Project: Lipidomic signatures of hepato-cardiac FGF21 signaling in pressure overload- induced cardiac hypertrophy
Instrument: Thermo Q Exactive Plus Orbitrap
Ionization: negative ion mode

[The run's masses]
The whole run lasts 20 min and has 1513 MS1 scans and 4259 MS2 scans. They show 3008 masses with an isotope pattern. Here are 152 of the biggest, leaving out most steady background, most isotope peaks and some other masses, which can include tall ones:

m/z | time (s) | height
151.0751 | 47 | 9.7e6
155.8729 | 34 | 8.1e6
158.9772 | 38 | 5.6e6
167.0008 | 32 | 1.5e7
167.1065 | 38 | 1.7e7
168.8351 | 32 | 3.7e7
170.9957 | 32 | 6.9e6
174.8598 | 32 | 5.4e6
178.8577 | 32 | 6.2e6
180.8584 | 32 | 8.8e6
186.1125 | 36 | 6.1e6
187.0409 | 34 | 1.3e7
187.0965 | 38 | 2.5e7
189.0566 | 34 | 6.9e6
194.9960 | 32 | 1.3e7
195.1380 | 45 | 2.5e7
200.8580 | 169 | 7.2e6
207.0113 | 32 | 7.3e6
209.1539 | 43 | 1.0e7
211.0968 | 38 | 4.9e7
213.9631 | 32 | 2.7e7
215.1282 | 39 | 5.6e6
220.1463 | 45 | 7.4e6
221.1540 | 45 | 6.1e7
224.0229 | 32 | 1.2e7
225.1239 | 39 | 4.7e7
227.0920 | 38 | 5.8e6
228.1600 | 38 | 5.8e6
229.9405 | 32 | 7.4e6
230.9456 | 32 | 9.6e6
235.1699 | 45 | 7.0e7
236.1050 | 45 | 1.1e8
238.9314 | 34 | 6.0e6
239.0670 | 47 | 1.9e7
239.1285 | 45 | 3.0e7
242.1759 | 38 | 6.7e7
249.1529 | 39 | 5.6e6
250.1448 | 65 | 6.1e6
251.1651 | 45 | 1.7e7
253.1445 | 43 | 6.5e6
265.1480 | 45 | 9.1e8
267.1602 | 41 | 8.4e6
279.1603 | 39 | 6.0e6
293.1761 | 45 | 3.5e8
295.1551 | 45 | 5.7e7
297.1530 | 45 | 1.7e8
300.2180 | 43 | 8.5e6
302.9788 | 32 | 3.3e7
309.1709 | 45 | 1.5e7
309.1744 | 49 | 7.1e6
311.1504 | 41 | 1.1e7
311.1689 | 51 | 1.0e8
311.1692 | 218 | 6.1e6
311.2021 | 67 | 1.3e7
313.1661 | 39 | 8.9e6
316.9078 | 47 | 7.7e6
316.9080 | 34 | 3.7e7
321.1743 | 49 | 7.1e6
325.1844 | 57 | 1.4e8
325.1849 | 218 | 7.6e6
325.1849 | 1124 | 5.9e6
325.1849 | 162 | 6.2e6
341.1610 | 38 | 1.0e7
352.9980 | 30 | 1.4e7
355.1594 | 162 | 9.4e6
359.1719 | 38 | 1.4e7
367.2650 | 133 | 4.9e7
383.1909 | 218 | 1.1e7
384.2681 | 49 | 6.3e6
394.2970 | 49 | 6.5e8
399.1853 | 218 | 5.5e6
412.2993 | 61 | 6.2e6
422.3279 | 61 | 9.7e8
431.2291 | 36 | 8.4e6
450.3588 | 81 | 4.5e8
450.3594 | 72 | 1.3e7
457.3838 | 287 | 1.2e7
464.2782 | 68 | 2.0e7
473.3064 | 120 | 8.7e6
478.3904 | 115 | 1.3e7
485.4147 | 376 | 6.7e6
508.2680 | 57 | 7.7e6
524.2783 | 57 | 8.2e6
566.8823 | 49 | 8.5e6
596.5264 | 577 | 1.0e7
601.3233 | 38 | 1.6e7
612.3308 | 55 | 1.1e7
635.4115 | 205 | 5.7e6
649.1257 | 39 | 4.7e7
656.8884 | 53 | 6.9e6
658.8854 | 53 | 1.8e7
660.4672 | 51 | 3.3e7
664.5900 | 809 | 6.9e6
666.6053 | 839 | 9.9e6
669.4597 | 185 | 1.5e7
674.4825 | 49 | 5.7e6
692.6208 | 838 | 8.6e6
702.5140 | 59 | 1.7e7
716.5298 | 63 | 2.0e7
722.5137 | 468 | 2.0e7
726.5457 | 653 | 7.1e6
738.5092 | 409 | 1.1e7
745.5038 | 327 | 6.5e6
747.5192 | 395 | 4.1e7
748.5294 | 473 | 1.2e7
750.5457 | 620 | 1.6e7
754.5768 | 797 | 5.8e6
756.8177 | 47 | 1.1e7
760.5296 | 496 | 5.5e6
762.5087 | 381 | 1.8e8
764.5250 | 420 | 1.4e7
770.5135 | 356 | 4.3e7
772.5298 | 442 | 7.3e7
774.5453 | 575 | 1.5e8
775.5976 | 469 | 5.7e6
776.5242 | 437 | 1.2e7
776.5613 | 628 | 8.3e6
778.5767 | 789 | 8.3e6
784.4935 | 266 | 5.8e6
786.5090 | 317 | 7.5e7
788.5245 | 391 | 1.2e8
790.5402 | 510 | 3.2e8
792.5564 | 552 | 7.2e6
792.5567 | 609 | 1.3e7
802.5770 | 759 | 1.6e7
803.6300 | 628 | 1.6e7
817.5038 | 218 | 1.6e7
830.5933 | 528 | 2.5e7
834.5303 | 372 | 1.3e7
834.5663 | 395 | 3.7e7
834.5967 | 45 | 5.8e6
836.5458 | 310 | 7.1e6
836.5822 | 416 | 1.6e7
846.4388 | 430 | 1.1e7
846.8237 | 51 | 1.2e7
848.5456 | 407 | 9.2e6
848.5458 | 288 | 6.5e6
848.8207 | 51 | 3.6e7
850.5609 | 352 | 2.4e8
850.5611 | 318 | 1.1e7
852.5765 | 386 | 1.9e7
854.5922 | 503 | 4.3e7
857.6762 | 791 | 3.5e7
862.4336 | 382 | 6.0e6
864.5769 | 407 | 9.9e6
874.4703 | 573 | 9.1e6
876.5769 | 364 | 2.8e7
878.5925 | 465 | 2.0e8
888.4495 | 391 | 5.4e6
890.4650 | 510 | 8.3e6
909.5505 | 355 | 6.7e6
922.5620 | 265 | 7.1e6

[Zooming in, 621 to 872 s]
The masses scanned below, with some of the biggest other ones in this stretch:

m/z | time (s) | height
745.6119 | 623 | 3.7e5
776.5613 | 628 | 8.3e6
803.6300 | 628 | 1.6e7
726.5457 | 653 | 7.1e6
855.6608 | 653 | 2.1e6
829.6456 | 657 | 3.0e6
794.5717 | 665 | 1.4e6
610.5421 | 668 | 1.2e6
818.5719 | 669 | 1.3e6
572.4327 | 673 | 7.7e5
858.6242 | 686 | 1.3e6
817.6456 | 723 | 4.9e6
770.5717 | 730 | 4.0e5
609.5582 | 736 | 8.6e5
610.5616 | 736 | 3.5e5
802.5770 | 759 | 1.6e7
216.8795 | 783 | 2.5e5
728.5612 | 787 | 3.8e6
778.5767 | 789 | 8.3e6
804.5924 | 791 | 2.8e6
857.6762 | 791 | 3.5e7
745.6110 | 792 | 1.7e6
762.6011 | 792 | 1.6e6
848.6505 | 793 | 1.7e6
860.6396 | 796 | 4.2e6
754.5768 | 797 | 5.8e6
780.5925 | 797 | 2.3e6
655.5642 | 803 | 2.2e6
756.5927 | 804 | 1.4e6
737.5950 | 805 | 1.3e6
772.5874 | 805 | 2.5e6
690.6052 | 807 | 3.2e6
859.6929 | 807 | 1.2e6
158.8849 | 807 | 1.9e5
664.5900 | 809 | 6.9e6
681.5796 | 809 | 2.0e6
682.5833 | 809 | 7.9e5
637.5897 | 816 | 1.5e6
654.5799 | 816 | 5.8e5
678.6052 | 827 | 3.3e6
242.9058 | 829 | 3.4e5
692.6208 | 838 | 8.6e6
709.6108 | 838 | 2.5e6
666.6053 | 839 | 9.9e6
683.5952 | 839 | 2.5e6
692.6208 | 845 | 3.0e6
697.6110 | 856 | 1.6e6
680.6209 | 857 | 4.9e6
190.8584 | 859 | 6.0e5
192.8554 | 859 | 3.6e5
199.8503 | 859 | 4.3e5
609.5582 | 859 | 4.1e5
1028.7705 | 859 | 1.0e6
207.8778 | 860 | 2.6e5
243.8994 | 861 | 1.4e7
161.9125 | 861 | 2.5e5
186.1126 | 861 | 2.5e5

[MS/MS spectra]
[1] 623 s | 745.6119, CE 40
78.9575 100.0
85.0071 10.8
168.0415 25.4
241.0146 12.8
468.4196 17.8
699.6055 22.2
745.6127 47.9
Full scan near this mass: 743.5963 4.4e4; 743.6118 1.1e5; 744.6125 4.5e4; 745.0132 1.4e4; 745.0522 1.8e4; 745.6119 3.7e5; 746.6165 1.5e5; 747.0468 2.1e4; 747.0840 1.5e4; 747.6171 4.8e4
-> Losses from the precursor: CH2O2 to 699.6055.

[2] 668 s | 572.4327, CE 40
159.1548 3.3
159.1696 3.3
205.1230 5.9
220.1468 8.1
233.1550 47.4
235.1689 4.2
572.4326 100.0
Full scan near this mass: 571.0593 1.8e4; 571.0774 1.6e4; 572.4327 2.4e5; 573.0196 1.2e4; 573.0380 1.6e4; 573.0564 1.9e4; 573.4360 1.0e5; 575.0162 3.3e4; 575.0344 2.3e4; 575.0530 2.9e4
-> Ion formula probably C35H58NO5-. (p = 0.52).
Fragment ions: 205.1230: C13H17O2- | 220.1468: C14H20O2-• | 233.1550: C15H21O2- | 572.4326: C35H58NO5- precursor

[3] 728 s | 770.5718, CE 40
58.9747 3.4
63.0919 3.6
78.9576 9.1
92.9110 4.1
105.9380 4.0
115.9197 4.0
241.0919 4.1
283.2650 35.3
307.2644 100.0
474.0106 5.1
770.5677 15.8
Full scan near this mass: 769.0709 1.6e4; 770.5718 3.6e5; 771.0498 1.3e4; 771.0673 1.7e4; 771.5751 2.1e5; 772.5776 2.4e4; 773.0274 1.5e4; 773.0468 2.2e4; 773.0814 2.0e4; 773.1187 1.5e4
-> A weak lead: PE 38:2, C43H82NO8P, [M-H]-. (p = 0.68).
Fragment ions: 283.2650: C18H35O2- | 307.2644: C20H35O2- | 770.5677: C43H81NO8P- precursor

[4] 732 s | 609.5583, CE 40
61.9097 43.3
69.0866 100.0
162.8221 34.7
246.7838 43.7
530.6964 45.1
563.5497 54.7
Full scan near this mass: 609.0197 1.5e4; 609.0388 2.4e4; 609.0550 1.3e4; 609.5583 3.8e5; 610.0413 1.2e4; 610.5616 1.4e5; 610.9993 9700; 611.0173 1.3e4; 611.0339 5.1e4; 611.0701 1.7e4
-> Ion formula probably C37H73N2O4-. Much of the strong signal is not assigned to this ion.

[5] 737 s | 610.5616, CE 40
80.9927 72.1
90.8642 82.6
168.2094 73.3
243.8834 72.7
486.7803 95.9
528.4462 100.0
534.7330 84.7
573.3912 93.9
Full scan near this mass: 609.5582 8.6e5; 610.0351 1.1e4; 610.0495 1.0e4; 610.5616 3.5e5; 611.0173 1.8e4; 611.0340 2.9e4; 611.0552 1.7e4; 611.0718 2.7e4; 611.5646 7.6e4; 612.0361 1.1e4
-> Ion formula probably C37H73N2O4-. The selected precursor is its M+1 isotope peak.

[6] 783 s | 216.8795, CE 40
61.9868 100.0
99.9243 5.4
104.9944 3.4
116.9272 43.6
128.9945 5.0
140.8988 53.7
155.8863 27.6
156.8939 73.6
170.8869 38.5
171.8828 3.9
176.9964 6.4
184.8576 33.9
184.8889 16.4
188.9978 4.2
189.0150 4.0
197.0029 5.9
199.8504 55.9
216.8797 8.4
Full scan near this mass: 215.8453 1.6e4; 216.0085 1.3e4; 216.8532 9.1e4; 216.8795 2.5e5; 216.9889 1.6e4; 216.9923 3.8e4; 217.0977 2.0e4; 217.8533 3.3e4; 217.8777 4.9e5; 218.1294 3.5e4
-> Reads as inorganic or metal-containing ion. (p = 0.80)

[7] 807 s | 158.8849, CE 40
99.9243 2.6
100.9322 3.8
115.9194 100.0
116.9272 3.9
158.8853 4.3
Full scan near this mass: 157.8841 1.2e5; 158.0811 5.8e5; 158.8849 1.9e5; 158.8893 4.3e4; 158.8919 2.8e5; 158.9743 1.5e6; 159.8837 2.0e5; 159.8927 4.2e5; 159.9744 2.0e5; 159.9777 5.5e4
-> Reads as inorganic or metal-containing ion. (p = 0.80) The spectrum may be mixed.

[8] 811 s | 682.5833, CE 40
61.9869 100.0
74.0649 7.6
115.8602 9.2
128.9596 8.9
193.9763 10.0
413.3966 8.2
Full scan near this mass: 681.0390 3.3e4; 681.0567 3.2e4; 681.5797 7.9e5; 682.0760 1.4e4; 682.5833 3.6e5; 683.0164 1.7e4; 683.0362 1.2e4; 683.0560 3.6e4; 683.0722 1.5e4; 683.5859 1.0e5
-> Reads as inorganic or metal-containing ion. (p = 0.65)

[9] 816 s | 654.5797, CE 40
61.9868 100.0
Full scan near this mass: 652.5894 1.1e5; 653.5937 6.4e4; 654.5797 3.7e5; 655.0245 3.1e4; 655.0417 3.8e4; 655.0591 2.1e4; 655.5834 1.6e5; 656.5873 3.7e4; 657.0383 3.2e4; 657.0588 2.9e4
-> Reads as inorganic or metal-containing ion. (p = 0.65)

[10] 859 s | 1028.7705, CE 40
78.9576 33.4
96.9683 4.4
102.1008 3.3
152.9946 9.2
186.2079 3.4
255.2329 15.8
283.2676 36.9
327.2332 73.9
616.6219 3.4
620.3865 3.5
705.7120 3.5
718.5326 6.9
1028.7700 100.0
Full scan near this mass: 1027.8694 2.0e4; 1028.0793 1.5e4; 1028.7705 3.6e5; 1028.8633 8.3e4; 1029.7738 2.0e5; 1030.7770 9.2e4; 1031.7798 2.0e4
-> Ion C61H107NO9P-, likely [M-H]- of C61H108NO9P; structure open. (p = 0.90). Likely class: Glycerophospholipids.
Possible structures for C61H108NO9P [M-H]- (probability): CCC=CCC=CCC=CCC=CCC=CCC=CCCC(=O)OC(COC(=O)CCCCCCCCCCCCCCC)COP(=O)(O)OCCNC(=O)CCCCCCCCCCCCCCCCC (0.24) | CCC=CCC=CCC=CCC=CCC=CCC=CCCC(=O)OC(COC(=O)CCCCCCCCCCCCCCCCC)COP(=O)(O)OCCNC(=O)CCCCCCCCCCCCCCC (0.14) | CCC=CCC=CCC=CCC=CCC=CCC=CCCC(=O)OCC(COP(=O)(O)OCCNC(=O)CCCCCCCCCCCCCCCCC)OC(=O)CCCCCCCCCCCCCCC (0.07) | CCC=CCC=CCC=CCC=CCC=CCC=CCCC(=O)OCC(COP(=O)(O)OCCNC(=O)CCCCCCC)OC(=O)CCCCCCCCCCCCCCCCCCCCCCCCC (0.06) | CCC=CCC=CCC=CCC=CCC=CCC=CCCC(=O)OCC(COP(=O)(O)OCCNC(=O)CCCCCCCCC)OC(=O)CCCCCCCCCCCCCCCCCCCCCCC (0.04) | not listed (0.45)
Fragment ions: 255.2329: C16H31O2- | 327.2332: C22H31O2- | 705.7120: C47H93O3- | 1028.7700: C61H107NO9P- precursor

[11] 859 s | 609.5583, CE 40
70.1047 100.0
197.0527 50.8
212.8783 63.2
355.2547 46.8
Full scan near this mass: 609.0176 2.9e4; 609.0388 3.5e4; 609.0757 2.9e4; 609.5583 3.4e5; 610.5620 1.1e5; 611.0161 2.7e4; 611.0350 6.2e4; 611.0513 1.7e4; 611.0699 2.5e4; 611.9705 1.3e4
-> Ion formula probably C37H73N2O4-. A better scan would help confirm this. Much of the strong signal is not assigned to this ion.

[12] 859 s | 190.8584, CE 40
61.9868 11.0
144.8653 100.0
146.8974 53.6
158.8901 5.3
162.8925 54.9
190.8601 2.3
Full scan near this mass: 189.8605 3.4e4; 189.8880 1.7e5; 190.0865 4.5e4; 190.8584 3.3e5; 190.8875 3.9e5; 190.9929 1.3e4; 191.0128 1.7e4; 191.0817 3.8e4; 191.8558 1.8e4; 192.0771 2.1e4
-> Reads as inorganic or metal-containing ion. (p = 0.80) The spectrum may be mixed.

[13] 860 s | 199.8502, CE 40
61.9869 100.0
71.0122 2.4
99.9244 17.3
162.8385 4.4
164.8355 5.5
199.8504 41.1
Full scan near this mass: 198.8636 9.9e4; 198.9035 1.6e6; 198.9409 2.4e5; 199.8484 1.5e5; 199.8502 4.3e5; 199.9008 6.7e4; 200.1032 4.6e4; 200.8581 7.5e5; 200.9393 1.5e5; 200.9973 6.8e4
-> Reads as inorganic or metal-containing ion. A better scan would help confirm this. (p = 0.78)

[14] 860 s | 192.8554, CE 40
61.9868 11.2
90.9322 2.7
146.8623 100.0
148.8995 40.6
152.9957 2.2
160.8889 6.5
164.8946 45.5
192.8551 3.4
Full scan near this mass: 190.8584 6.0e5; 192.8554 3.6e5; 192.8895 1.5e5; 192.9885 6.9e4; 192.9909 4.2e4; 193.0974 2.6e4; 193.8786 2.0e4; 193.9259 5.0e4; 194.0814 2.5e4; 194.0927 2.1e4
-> Reads as inorganic or metal-containing ion. (p = 0.80)

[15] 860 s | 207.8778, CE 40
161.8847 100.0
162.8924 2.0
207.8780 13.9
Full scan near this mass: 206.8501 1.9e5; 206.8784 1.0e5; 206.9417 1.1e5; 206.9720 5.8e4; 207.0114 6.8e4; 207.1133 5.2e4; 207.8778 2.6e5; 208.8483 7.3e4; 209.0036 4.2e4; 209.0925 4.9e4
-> Reads as inorganic or metal-containing ion. A better scan would help confirm this. (p = 0.78)

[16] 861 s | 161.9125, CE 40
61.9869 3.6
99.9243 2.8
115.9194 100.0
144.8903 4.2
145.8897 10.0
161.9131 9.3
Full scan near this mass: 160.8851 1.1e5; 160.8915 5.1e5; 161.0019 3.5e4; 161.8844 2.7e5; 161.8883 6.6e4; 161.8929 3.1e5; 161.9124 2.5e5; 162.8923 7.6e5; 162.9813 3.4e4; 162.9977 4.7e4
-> Reads as inorganic or metal-containing ion. (p = 0.80) The spectrum may be mixed.

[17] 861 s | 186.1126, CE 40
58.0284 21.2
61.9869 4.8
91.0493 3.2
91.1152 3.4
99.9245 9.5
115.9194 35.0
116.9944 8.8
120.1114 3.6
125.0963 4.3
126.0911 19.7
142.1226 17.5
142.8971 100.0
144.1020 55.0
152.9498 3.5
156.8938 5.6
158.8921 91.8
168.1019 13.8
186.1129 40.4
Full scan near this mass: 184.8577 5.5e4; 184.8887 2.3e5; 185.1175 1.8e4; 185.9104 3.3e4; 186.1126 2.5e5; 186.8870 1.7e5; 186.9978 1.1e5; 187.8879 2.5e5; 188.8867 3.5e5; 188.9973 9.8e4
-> Ion formula probably C9H16NO3-. Much of the strong signal is not assigned to this ion.

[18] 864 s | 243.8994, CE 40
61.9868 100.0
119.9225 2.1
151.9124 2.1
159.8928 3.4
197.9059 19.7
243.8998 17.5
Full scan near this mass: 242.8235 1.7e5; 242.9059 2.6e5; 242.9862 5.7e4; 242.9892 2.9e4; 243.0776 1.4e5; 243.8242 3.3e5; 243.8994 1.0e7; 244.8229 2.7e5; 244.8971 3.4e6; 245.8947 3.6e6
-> Reads as inorganic or metal-containing ion. A better scan would help confirm this. (p = 0.78)

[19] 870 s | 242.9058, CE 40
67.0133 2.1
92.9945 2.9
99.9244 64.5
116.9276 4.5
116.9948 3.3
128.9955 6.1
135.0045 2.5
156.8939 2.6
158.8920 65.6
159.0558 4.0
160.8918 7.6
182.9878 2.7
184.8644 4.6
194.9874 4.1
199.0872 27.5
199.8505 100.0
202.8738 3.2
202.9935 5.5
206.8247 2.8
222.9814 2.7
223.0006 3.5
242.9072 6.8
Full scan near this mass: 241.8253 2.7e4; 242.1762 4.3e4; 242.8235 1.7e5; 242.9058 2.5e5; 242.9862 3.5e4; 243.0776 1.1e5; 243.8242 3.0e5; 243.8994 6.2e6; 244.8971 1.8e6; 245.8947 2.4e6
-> Reads as inorganic or metal-containing ion. (p = 0.80) The spectrum may be mixed.

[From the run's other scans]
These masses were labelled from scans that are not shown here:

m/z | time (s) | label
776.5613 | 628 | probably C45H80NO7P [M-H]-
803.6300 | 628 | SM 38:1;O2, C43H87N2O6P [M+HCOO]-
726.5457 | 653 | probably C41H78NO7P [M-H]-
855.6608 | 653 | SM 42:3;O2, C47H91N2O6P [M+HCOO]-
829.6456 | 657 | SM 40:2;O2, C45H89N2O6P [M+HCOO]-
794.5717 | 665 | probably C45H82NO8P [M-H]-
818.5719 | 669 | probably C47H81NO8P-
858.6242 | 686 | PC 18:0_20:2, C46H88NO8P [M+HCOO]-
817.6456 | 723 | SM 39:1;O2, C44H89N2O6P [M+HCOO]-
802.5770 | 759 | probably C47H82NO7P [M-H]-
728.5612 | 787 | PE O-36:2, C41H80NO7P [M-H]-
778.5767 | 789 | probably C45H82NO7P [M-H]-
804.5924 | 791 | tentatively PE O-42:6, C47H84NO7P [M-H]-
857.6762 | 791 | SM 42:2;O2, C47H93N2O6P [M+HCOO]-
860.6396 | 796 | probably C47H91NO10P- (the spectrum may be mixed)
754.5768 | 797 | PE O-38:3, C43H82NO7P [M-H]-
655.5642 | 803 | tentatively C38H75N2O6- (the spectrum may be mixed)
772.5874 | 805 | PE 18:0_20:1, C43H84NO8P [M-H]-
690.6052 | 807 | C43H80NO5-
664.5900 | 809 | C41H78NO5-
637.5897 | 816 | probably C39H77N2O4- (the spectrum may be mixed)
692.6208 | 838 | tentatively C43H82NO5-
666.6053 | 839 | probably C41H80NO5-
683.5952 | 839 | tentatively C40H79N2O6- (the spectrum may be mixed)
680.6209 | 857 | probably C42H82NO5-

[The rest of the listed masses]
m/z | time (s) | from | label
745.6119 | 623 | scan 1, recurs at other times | no label (perhaps background, or a peak's tail)
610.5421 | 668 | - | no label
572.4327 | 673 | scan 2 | tentatively C35H58NO5-
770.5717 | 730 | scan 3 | tentatively PE 38:2, C43H82NO8P [M-H]-
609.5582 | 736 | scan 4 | tentatively C37H73N2O4- (the spectrum may be mixed)
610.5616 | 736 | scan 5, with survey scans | probably an isotope peak of 609.5582
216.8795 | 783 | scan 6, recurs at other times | probably an inorganic or metal-containing ion (perhaps background, or a peak's tail)
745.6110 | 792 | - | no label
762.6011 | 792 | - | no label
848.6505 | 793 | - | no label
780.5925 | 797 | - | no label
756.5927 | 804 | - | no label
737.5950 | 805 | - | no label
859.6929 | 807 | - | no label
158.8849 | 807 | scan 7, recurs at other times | probably an inorganic or metal-containing ion (perhaps background, or a peak's tail)
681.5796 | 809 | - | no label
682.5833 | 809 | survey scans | probably an isotope peak of 681.5796
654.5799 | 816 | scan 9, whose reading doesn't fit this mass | no label
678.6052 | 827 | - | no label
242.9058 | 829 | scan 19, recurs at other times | probably an inorganic or metal-containing ion (perhaps background, or a peak's tail)
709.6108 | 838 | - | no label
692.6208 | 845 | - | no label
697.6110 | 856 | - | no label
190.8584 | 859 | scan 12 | probably an inorganic or metal-containing ion
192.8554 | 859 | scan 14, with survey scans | probably an isotope peak of 190.8584
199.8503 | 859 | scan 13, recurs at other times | probably an inorganic or metal-containing ion (perhaps background, or a peak's tail)
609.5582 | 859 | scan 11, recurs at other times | tentatively C37H73N2O4- (the spectrum may be mixed) (perhaps background, or a peak's tail)
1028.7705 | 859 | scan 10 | probably C61H108NO9P [M-H]-
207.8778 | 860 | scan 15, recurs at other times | probably an inorganic or metal-containing ion (perhaps background, or a peak's tail)
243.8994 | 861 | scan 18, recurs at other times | probably an inorganic or metal-containing ion (perhaps background, or a peak's tail)
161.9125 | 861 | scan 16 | probably an inorganic or metal-containing ion
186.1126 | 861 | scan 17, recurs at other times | tentatively C9H16NO3- (the spectrum may be mixed) (perhaps background, or a peak's tail)